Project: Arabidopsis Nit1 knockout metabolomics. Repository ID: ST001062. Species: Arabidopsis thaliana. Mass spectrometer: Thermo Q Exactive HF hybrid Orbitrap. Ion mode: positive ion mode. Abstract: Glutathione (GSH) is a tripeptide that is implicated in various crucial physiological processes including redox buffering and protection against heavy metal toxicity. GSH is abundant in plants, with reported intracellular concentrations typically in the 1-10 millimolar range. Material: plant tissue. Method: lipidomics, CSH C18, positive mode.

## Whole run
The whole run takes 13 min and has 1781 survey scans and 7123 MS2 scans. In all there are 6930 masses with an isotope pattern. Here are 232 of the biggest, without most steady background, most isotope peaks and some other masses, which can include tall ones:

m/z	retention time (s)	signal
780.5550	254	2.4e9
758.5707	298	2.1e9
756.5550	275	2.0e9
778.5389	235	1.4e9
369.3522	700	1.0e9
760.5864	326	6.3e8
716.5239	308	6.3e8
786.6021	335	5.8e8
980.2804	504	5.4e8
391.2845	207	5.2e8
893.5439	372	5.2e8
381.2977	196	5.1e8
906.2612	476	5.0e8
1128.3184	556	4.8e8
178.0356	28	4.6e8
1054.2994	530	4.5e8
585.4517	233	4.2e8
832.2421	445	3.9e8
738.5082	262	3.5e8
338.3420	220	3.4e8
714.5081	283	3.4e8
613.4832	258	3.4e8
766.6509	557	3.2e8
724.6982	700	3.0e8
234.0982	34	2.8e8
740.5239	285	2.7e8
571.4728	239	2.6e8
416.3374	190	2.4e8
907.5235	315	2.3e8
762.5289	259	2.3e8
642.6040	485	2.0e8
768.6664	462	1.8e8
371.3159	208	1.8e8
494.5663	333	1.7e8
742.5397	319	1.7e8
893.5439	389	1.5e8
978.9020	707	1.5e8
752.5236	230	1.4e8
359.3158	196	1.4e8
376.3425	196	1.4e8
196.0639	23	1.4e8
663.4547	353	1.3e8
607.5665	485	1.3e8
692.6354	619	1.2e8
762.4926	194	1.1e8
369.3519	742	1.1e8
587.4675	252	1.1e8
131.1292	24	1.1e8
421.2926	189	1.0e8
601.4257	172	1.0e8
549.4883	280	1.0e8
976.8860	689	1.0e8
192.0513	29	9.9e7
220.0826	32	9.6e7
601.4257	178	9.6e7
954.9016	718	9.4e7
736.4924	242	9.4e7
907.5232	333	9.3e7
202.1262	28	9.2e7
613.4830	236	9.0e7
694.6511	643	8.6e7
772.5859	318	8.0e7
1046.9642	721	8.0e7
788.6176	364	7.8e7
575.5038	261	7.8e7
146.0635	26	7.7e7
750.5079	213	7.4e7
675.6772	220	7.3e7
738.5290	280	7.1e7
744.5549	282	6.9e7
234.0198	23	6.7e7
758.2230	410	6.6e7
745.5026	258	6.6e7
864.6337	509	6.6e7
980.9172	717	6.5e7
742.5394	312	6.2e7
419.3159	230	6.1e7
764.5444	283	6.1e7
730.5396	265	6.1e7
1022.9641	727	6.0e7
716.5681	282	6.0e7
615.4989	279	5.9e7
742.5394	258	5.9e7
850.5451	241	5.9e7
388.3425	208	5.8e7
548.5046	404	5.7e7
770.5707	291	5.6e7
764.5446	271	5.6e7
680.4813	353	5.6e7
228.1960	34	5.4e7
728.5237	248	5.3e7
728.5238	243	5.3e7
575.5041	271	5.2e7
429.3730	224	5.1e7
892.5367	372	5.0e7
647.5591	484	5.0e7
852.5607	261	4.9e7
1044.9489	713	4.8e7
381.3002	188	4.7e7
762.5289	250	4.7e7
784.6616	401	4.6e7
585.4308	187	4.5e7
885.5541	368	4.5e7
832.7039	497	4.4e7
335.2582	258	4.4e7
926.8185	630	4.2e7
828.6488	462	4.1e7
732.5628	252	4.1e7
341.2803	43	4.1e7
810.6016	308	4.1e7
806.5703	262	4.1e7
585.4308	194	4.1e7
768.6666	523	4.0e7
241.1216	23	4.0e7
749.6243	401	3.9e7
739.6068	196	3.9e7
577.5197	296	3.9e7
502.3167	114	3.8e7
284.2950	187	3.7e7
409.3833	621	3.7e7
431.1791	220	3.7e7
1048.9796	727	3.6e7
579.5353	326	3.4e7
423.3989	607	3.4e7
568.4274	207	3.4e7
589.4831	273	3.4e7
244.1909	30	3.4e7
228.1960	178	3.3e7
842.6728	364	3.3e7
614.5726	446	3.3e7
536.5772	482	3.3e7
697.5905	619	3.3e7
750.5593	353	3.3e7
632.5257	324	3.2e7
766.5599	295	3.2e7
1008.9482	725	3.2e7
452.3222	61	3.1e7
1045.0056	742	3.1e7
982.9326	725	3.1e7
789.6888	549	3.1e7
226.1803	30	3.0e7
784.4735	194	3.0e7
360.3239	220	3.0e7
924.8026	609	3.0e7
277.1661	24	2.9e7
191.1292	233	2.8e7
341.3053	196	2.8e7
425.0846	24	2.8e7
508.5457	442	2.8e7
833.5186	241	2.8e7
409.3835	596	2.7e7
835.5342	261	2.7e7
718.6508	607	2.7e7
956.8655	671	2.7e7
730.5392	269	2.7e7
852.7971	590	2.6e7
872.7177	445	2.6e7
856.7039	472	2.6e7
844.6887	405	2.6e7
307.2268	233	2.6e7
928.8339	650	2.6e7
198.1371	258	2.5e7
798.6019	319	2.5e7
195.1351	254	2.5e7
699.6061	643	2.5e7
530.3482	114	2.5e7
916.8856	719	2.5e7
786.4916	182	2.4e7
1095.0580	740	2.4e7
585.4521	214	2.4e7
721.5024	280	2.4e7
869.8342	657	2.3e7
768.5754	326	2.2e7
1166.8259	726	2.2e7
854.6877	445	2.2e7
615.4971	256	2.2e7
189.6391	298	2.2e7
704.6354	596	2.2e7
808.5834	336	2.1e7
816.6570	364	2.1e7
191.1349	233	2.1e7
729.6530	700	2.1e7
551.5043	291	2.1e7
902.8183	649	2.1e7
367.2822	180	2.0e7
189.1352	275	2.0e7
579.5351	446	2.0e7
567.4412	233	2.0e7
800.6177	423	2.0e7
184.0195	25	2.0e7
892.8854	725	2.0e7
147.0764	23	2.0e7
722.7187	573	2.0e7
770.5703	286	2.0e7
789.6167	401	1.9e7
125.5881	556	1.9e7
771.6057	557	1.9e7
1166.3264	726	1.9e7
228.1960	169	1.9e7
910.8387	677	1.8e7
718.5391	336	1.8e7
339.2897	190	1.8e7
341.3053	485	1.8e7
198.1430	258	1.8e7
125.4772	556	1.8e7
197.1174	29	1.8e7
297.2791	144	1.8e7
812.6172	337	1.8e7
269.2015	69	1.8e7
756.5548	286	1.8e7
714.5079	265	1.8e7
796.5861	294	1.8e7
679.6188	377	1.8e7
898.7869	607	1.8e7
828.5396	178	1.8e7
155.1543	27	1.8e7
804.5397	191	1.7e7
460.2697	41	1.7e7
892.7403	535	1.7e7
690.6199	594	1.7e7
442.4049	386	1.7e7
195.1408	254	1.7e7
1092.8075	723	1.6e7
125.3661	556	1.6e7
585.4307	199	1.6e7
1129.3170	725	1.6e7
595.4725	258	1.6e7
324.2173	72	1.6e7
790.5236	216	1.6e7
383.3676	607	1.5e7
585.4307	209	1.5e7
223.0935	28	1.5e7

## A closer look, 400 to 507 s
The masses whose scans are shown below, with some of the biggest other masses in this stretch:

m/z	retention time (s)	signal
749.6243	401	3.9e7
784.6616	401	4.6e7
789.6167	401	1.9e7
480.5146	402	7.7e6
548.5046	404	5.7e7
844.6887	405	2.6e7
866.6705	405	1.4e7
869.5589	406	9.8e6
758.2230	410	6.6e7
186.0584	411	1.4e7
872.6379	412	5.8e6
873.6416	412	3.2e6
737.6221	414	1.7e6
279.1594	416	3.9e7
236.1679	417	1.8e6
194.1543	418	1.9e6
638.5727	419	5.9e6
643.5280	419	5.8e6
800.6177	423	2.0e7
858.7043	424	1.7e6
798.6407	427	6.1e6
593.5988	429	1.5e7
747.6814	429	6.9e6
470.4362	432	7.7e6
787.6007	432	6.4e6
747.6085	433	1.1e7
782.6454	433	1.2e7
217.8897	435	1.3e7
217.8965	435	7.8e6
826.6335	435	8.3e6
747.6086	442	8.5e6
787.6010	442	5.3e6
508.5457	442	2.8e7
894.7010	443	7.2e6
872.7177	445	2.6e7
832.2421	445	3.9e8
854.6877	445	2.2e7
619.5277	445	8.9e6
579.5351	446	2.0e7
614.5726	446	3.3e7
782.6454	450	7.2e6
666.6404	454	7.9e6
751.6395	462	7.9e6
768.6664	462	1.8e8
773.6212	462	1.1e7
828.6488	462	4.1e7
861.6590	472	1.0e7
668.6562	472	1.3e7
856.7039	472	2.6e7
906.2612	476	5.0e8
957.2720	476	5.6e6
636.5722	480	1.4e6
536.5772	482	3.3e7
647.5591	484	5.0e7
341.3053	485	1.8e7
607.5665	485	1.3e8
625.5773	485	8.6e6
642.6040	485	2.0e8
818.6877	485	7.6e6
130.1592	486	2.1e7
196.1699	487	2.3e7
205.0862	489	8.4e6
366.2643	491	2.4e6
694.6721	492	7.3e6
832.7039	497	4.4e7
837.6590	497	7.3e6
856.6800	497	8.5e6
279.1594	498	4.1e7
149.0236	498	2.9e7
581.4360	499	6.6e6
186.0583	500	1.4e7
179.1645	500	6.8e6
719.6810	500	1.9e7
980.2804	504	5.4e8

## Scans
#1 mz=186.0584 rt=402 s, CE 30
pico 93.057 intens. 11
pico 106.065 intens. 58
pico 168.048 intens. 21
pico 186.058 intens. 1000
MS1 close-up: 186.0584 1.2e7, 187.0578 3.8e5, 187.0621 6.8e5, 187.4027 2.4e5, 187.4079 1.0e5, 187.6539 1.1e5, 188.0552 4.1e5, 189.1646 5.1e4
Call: Tentative composition C8H12NO2S+. This spectrum alone may not be enough to confirm it. Confidence 0.82.
Peaks: 186.058 precursor; 168.048 C8H10NOS+; 106.065 C7H8N+; 93.057 C6H7N+•

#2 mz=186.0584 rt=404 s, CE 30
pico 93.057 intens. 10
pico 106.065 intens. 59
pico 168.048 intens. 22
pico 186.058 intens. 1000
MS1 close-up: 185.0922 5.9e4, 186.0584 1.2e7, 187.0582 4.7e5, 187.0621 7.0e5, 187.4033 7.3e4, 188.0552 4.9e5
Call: Tentative composition C8H12NO2S+. This spectrum alone may not be enough to confirm it. Confidence 0.82.
Peaks: 186.058 precursor; 168.048 C8H10NOS+; 106.065 C7H8N+; 93.057 C6H7N+•

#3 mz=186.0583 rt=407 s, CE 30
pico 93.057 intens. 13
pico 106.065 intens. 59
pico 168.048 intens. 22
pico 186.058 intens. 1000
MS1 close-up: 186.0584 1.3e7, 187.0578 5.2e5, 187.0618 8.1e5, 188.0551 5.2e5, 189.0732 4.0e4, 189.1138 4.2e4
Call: Tentative composition C8H12NO2S+. This spectrum alone may not be enough to confirm it. Confidence 0.81.
Peaks: 186.058 precursor; 168.048 C8H10NOS+; 106.065 C7H8N+; 93.057 C6H7N+•

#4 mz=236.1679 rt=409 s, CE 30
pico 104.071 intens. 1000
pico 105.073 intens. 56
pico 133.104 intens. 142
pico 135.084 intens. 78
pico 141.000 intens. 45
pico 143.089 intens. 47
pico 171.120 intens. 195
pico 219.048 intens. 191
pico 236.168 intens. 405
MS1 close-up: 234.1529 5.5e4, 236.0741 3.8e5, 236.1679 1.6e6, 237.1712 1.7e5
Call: Ranked ion formulas (unconfirmed): C11H26NO2S+, score 0.74. If C11H26NO2S+: peaks explained: 171.120 C10H19S+, 143.089 C8H15S+, 135.084 C6H15OS+, 133.104 C7H17S+, 104.071 C4H10NO2+.

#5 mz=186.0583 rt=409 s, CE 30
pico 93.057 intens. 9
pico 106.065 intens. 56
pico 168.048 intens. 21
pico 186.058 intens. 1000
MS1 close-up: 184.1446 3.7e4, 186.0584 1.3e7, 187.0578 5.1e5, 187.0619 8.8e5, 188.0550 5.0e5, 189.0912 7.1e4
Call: Tentative composition C8H12NO2S+. This spectrum alone may not be enough to confirm it. Confidence 0.73.
Peaks: 186.058 precursor; 168.048 C8H10NOS+; 106.065 C7H8N+; 93.057 C6H7N+•

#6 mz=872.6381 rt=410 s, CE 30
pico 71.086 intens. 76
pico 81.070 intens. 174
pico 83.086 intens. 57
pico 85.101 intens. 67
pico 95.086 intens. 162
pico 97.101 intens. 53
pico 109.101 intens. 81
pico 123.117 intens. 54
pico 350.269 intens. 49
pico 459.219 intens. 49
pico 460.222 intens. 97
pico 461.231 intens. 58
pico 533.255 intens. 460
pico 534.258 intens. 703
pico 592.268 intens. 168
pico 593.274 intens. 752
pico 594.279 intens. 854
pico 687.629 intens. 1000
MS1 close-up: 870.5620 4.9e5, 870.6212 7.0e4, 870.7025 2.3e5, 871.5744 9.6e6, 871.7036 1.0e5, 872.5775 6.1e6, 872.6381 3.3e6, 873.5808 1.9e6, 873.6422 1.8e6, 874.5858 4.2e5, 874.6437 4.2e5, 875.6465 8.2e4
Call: Tentative composition C48H91NO10P+. The spectrum may be mixed.

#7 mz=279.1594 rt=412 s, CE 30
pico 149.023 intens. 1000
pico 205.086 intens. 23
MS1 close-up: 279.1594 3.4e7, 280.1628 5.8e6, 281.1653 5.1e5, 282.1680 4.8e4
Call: [M+H]+ of C16H22O4; a weak lead is Dibutyl phthalate, CCCCOC(=O)c1ccccc1C(=O)OCCCC or something close to it. Confidence 0.60. Class: Benzene and substituted derivatives.
Peaks: 149.023 C8H5O3+
Candidates for C16H22O4 [M+H]+, with the chance of each: Dibutyl phthalate, CCCCOC(=O)c1ccccc1C(=O)OCCCC 0.44; Diisobutyl phthalate, CC(C)COC(=O)c1ccccc1C(=O)OCC(C)C 0.06; Octyl hydrogen phthalate, CCCCCCCCOC(=O)c1ccccc1C(=O)O 0.05; none of these 0.45

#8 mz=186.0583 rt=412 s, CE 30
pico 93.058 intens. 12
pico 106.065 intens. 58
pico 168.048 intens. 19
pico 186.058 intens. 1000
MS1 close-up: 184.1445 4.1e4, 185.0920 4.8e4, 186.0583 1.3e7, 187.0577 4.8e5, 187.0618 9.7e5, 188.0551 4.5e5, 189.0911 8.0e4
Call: Tentative composition C8H12NO2S+. This spectrum alone may not be enough to confirm it. Confidence 0.76.
Peaks: 186.058 precursor; 168.048 C8H10NOS+; 106.065 C7H8N+; 93.058 C6H7N+•

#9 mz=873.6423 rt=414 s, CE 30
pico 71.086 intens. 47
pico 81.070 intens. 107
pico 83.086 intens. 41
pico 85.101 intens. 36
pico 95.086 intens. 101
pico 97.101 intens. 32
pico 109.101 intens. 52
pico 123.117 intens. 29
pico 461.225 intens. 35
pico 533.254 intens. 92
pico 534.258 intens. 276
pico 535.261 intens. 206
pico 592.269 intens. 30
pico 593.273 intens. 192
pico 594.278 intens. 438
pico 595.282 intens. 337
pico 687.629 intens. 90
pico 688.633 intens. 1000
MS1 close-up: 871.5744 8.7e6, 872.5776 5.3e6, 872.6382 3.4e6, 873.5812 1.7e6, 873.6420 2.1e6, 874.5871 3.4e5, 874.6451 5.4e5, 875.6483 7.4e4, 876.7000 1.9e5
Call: Tentative composition C48H91NO10P+. The selected precursor is its M+1 isotope peak.

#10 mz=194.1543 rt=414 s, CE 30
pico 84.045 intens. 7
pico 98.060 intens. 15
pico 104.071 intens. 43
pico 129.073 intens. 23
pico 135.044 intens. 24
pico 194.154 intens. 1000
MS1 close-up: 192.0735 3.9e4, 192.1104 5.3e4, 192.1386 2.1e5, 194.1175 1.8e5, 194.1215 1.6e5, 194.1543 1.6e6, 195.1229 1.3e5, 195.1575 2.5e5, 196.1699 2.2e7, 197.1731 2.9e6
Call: Tentative composition C12H20NO+. This spectrum alone may not be enough to confirm it.

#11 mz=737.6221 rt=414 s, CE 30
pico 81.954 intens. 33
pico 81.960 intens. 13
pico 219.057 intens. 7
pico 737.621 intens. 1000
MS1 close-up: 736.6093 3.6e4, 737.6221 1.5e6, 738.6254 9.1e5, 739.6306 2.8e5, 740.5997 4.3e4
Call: Tentative composition C50H82NaO2+. Another ion of the same compound would help confirm this.

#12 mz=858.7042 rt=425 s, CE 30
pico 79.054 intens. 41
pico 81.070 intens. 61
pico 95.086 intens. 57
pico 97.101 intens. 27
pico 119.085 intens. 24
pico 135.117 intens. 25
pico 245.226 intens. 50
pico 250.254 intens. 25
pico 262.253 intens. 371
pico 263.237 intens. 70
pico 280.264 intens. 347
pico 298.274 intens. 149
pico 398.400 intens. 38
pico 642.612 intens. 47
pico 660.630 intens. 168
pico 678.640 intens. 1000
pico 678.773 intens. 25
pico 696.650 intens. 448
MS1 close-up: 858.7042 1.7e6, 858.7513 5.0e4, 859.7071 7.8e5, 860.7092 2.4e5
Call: Likely formula C49H95NO10 ([M+H]+, ion C49H96NO10+). Confidence 0.98. Class: Sphingolipids.
Peaks: 696.650 C43H86NO5+; 678.640 C43H84NO4+; 660.630 C43H82NO3+; 298.274 C18H36NO2+; 280.264 C18H34NO+; 263.237 C18H31O+; 262.253 C18H32N+; 245.226 C18H29+; 95.086 C7H11+; 81.070 C6H9+; 79.054 C6H7+

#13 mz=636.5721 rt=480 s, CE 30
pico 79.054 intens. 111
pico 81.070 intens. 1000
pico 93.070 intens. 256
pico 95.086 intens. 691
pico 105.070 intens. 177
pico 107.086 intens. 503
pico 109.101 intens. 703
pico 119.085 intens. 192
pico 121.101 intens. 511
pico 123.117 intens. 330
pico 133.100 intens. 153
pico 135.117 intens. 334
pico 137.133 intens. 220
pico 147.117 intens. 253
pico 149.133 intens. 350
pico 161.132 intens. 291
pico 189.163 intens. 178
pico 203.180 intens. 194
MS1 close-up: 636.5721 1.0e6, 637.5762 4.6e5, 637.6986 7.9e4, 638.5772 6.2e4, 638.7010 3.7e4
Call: Tentative composition C43H74NO2+. Confidence 0.76.
Peaks: 203.180 C15H23+; 189.163 C14H21+; 161.132 C12H17+; 149.133 C11H17+; 147.117 C11H15+; 137.133 C10H17+; 135.117 C10H15+; 133.100 C10H13+; 123.117 C9H15+; 119.085 C9H11+; 109.101 C8H13+; 107.086 C8H11+; 105.070 C8H9+; 95.086 C7H11+; 93.070 C7H9+; 81.070 C6H9+; 79.054 C6H7+

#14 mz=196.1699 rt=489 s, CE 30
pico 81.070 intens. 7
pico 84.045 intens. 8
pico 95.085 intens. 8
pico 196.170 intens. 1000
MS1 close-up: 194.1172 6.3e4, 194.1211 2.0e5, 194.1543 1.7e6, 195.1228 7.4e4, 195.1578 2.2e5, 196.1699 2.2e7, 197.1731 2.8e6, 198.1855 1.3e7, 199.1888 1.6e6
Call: Ion formula C12H22NO+; adduct and structure open. Confidence 1.00.
Peaks: 196.170 precursor; 95.085 C7H11+; 84.045 C4H6NO+; 81.070 C6H9+

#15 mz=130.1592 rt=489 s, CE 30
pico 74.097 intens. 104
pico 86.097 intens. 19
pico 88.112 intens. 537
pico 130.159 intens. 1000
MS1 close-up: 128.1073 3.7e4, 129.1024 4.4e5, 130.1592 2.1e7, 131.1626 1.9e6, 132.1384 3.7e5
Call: Ion formula C8H20N+; adduct and structure open. Confidence 1.00.
Peaks: 130.159 precursor; 88.112 C5H14N+; 74.097 C4H12N+

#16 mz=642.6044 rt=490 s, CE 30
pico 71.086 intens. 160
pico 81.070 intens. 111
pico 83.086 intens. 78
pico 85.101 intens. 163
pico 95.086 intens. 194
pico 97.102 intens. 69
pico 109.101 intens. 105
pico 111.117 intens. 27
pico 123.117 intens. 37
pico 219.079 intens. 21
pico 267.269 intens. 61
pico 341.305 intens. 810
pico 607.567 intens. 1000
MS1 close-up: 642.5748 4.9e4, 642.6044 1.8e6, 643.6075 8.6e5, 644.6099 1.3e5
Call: DG 18:0_18:0, C39H76O5, [M+NH4]+; diacylglycerol by its class-specific fragments.
Peaks: 607.567 C39H75O4+; 341.305 C21H41O3+; 267.269 C18H35O+; 109.101 C8H13+; 97.102 C7H13+; 95.086 C7H11+; 85.101 C6H13+; 83.086 C6H11+; 81.070 C6H9+; 71.086 C5H11+

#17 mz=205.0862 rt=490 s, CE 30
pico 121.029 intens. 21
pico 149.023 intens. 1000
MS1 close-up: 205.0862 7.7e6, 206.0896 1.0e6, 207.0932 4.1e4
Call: Ion formula C12H13O3+; adduct and structure open. Confidence 0.97.
Peaks: 149.023 C8H5O3+

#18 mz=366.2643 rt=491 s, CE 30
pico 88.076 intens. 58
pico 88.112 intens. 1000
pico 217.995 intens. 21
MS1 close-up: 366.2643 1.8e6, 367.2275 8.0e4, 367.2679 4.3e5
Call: Tentative composition C21H36NO4+. Confidence 0.77.
Peaks: 88.112 C5H14N+; 88.076 C4H10NO+

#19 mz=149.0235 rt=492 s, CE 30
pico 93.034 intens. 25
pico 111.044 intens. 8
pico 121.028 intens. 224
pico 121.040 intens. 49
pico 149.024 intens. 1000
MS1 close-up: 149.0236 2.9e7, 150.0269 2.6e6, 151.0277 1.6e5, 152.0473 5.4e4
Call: Ion formula C8H5O3+; adduct and structure open. Confidence 1.00.
Peaks: 149.024 precursor; 121.028 C7H5O2+; 93.034 C6H5O+

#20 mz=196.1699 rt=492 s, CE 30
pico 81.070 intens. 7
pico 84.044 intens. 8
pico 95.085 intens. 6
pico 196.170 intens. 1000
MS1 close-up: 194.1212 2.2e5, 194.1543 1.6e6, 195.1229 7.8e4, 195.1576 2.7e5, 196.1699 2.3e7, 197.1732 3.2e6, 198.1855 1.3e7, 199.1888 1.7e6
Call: Ion formula C12H22NO+; adduct and structure open. Confidence 1.00.
Peaks: 196.170 precursor; 95.085 C7H11+; 84.044 C4H6NO+; 81.070 C6H9+

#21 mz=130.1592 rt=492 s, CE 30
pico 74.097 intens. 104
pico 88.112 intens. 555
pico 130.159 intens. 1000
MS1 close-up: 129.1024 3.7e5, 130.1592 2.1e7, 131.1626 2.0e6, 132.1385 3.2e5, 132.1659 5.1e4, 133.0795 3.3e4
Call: Ion formula C8H20N+; adduct and structure open. Confidence 1.00.
Peaks: 130.159 precursor; 88.112 C5H14N+; 74.097 C4H12N+

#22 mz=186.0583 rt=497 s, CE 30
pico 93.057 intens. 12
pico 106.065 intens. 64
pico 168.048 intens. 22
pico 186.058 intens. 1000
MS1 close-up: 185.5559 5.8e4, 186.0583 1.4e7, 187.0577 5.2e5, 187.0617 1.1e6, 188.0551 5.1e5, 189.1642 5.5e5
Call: Tentative composition C8H12NO2S+. This spectrum alone may not be enough to confirm it. Confidence 0.74.
Peaks: 186.058 precursor; 168.048 C8H10NOS+; 106.065 C7H8N+; 93.057 C6H7N+•

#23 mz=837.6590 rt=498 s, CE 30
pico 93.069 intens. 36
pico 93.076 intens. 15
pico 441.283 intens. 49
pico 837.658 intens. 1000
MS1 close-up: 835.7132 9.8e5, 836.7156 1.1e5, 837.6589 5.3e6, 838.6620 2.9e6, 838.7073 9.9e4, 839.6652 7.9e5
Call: Likely Sitoindoside I, CCCCCCCCCCCCCCCC(=O)OCC1OC(OC2CCC3(C)C(=CCC4C3CCC3(C)C(C(C)CCC(CC)C(C)C)CCC43)C2)C(O)C(O)C1O or a close isomer (C51H90O7, [M+Na]+).

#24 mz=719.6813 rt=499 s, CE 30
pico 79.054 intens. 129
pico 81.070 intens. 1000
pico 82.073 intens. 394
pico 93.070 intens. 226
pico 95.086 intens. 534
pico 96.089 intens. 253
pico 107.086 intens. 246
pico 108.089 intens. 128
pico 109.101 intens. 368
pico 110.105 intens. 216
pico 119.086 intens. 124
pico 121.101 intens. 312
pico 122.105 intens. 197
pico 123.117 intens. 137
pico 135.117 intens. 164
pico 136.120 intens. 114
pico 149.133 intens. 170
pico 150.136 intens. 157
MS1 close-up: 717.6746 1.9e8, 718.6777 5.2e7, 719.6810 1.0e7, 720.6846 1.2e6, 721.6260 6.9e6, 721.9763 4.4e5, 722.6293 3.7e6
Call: Small ions: 149.133 C11H17+, 135.117 C10H15+, 123.117 C9H15+, 119.086 C9H11+, 109.101 C8H13+, 107.086 C8H11+, 95.086 C7H11+, 93.070 C7H9+, 81.070 C6H9+, 79.054 C6H7+.

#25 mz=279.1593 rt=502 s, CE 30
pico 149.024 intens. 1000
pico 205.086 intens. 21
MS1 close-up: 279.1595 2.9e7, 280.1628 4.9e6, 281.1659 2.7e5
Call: [M+H]+ of C16H22O4; a weak lead is Dibutyl phthalate, CCCCOC(=O)c1ccccc1C(=O)OCCCC or something close to it. Confidence 0.61.
Peaks: 149.024 C8H5O3+
Candidates for C16H22O4 [M+H]+, with the chance of each: Dibutyl phthalate, CCCCOC(=O)c1ccccc1C(=O)OCCCC 0.44; Diisobutyl phthalate, CC(C)COC(=O)c1ccccc1C(=O)OCC(C)C 0.06; Octyl hydrogen phthalate, CCCCCCCCOC(=O)c1ccccc1C(=O)O 0.05; none of these 0.45

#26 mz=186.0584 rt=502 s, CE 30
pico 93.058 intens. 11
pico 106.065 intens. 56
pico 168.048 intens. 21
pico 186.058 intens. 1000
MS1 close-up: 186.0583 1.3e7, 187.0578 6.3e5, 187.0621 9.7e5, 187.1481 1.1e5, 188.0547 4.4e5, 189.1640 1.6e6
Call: Tentative composition C8H12NO2S+. This spectrum alone may not be enough to confirm it. Confidence 0.81.
Peaks: 186.058 precursor; 168.048 C8H10NOS+; 106.065 C7H8N+; 93.058 C6H7N+•

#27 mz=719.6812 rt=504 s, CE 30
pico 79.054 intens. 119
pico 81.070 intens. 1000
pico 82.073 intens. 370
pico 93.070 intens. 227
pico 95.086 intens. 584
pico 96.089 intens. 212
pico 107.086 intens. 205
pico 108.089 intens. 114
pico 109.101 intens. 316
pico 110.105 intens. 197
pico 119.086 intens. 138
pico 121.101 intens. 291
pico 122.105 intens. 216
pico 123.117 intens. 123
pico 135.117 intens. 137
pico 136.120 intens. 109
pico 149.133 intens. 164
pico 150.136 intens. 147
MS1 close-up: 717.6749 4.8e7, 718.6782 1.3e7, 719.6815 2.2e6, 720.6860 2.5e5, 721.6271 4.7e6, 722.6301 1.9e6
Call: Small ions: 149.133 C11H17+, 135.117 C10H15+, 123.117 C9H15+, 119.086 C9H11+, 109.101 C8H13+, 107.086 C8H11+, 95.086 C7H11+, 93.070 C7H9+, 81.070 C6H9+, 79.054 C6H7+.

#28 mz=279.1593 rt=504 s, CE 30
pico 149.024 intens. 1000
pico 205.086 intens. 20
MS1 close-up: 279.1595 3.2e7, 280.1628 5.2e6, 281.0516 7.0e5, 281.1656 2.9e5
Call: [M+H]+ of C16H22O4; a weak lead is Dibutyl phthalate, CCCCOC(=O)c1ccccc1C(=O)OCCCC or something close to it. Confidence 0.57.
Peaks: 149.024 C8H5O3+
Candidates for C16H22O4 [M+H]+, with the chance of each: Dibutyl phthalate, CCCCOC(=O)c1ccccc1C(=O)OCCCC 0.44; Diisobutyl phthalate, CC(C)COC(=O)c1ccccc1C(=O)OCC(C)C 0.06; Octyl hydrogen phthalate, CCCCCCCCOC(=O)c1ccccc1C(=O)O 0.05; none of these 0.45

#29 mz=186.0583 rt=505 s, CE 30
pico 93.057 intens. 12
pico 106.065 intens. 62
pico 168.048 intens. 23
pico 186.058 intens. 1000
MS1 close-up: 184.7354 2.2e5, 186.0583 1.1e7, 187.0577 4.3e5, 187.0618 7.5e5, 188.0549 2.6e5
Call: Tentative composition C8H12NO2S+. This spectrum alone may not be enough to confirm it. Confidence 0.73.
Peaks: 186.058 precursor; 168.048 C8H10NOS+; 106.065 C7H8N+; 93.057 C6H7N+•

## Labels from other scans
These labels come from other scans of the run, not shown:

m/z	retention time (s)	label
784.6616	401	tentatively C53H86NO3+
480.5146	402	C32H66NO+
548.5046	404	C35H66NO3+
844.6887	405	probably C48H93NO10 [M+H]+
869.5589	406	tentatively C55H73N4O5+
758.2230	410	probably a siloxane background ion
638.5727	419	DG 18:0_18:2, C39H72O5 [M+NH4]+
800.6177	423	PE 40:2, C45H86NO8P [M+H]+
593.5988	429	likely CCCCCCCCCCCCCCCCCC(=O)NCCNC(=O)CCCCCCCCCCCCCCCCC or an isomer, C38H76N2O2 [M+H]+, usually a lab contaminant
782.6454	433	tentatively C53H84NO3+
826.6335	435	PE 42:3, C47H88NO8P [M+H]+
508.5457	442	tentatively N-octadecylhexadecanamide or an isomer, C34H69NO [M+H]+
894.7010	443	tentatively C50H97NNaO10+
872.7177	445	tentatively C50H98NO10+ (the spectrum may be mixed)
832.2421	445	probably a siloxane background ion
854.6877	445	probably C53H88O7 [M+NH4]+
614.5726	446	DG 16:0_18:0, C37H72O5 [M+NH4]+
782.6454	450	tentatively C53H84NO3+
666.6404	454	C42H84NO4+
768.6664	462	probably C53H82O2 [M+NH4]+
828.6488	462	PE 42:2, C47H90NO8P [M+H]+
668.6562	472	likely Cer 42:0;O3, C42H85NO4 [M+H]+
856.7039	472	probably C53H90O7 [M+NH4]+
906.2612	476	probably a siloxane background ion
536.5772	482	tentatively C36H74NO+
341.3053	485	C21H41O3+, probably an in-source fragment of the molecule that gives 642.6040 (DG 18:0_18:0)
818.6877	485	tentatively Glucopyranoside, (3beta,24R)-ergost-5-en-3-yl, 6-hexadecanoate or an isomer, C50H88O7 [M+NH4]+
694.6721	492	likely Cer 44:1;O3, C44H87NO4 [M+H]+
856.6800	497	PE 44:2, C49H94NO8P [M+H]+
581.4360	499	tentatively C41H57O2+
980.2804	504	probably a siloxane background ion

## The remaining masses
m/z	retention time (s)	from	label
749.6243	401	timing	probably [M+H-H2O]+ of the molecule that gives 784.6616 (tentatively C53H82O3)
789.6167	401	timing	probably [M+Na]+ of the molecule that gives 784.6616 (tentatively C53H82O3)
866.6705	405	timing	probably [M+Na]+ of the molecule that gives 844.6887 (C48H93NO10)
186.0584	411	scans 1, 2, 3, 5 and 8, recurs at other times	tentatively C8H12NO2S+ (perhaps background, or a peak's tail)
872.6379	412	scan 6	tentatively C48H91NO10P+ (the spectrum may be mixed)
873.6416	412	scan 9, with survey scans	probably an isotope peak of 872.6379
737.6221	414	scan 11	tentatively C50H82NaO2+
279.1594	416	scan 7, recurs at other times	tentatively Dibutyl phthalate or an isomer, C16H22O4 [M+H]+, usually a lab contaminant (perhaps background, or a peak's tail)
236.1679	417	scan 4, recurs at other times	unknown (perhaps background, or a peak's tail)
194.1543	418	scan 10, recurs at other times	tentatively C12H20NO+ (perhaps background, or a peak's tail)
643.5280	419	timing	probably [M+Na]+ of the molecule that gives 638.5727 (DG 18:0_18:2)
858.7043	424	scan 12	probably C49H95NO10 [M+H]+
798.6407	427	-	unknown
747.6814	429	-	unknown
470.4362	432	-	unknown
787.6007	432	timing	probably [M+Na]+ of the molecule that gives 782.6454 (tentatively C53H80O3)
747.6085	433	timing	probably [M+H-H2O]+ of the molecule that gives 782.6454 (tentatively C53H80O3)
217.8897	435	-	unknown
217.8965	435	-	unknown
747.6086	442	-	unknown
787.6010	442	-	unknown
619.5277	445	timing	probably [M+Na]+ of the molecule that gives 614.5726 (DG 16:0_18:0)
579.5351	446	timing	probably [M+H-H2O]+ of the molecule that gives 614.5726 (DG 16:0_18:0)
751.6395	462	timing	probably [M+H]+ of the molecule that gives 768.6664 (C53H82O2)
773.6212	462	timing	probably [M+Na]+ of the molecule that gives 768.6664 (C53H82O2)
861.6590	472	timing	probably [M+Na]+ of the molecule that gives 856.7039 (C53H90O7)
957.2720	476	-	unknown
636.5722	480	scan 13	tentatively C43H74NO2+
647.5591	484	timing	probably [M+Na]+ of the molecule that gives 642.6040 (DG 18:0_18:0)
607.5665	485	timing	probably [M+H-H2O]+ of the molecule that gives 642.6040 (DG 18:0_18:0)
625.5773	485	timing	probably [M+H]+ of the molecule that gives 642.6040 (DG 18:0_18:0)
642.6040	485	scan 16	DG 18:0_18:0, C39H76O5 [M+NH4]+
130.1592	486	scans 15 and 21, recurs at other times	C8H20N+ (perhaps background, or a peak's tail)
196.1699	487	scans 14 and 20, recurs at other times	C12H22NO+ (perhaps background, or a peak's tail)
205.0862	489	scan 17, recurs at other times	C12H13O3+ (perhaps background, or a peak's tail)
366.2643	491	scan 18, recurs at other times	tentatively C21H36NO4+ (perhaps background, or a peak's tail)
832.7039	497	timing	probably [M+NH4]+ of the molecule that gives 837.6590 (likely Sitoindoside I or an isomer)
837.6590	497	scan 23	likely Sitoindoside I or an isomer, C51H90O7 [M+Na]+
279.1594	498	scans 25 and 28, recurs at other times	tentatively Dibutyl phthalate or an isomer, C16H22O4 [M+H]+, usually a lab contaminant (perhaps background, or a peak's tail)
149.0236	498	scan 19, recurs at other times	C8H5O3+ (perhaps background, or a peak's tail)
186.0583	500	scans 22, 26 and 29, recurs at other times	tentatively C8H12NO2S+ (perhaps background, or a peak's tail)
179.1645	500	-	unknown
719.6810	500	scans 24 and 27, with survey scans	probably an isotope peak of 716.6719

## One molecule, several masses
- At 401 s, 3 masses probably come from one molecule, C53H82O3: 784.6616 [M+NH4]+, 789.6167 [M+Na]+ and 749.6243 [M+H-H2O]+.
- At 405 s, 2 masses probably come from one molecule, C48H93NO10: 844.6887 [M+H]+ and 866.6705 [M+Na]+.
- At 419 s, 2 masses probably come from one molecule, DG 18:0_18:2 (C39H72O5): 638.5727 [M+NH4]+ and 643.5280 [M+Na]+.
- At 433 s, 3 masses probably come from one molecule, C53H80O3: 782.6454 [M+NH4]+, 787.6007 [M+Na]+ and 747.6085 [M+H-H2O]+.
- At 446 s, 3 masses probably come from one molecule, DG 16:0_18:0 (C37H72O5): 614.5726 [M+NH4]+, 619.5277 [M+Na]+ and 579.5351 [M+H-H2O]+.
- At 462 s, 3 masses probably come from one molecule, C53H82O2: 768.6664 [M+NH4]+, 751.6395 [M+H]+ and 773.6212 [M+Na]+.
- At 472 s, 2 masses probably come from one molecule, C53H90O7: 856.7039 [M+NH4]+ and 861.6590 [M+Na]+.
- At 485 s, 5 masses probably come from one molecule, DG 18:0_18:0 (C39H76O5): 642.6040 [M+NH4]+, 625.5773 [M+H]+, 647.5591 [M+Na]+, 607.5665 [M+H-H2O]+ and 341.3053 fragment.
- At 497 s, 2 masses probably come from one molecule, likely Sitoindoside I or an isomer (C51H90O7): 837.6590 [M+Na]+ and 832.7039 [M+NH4]+.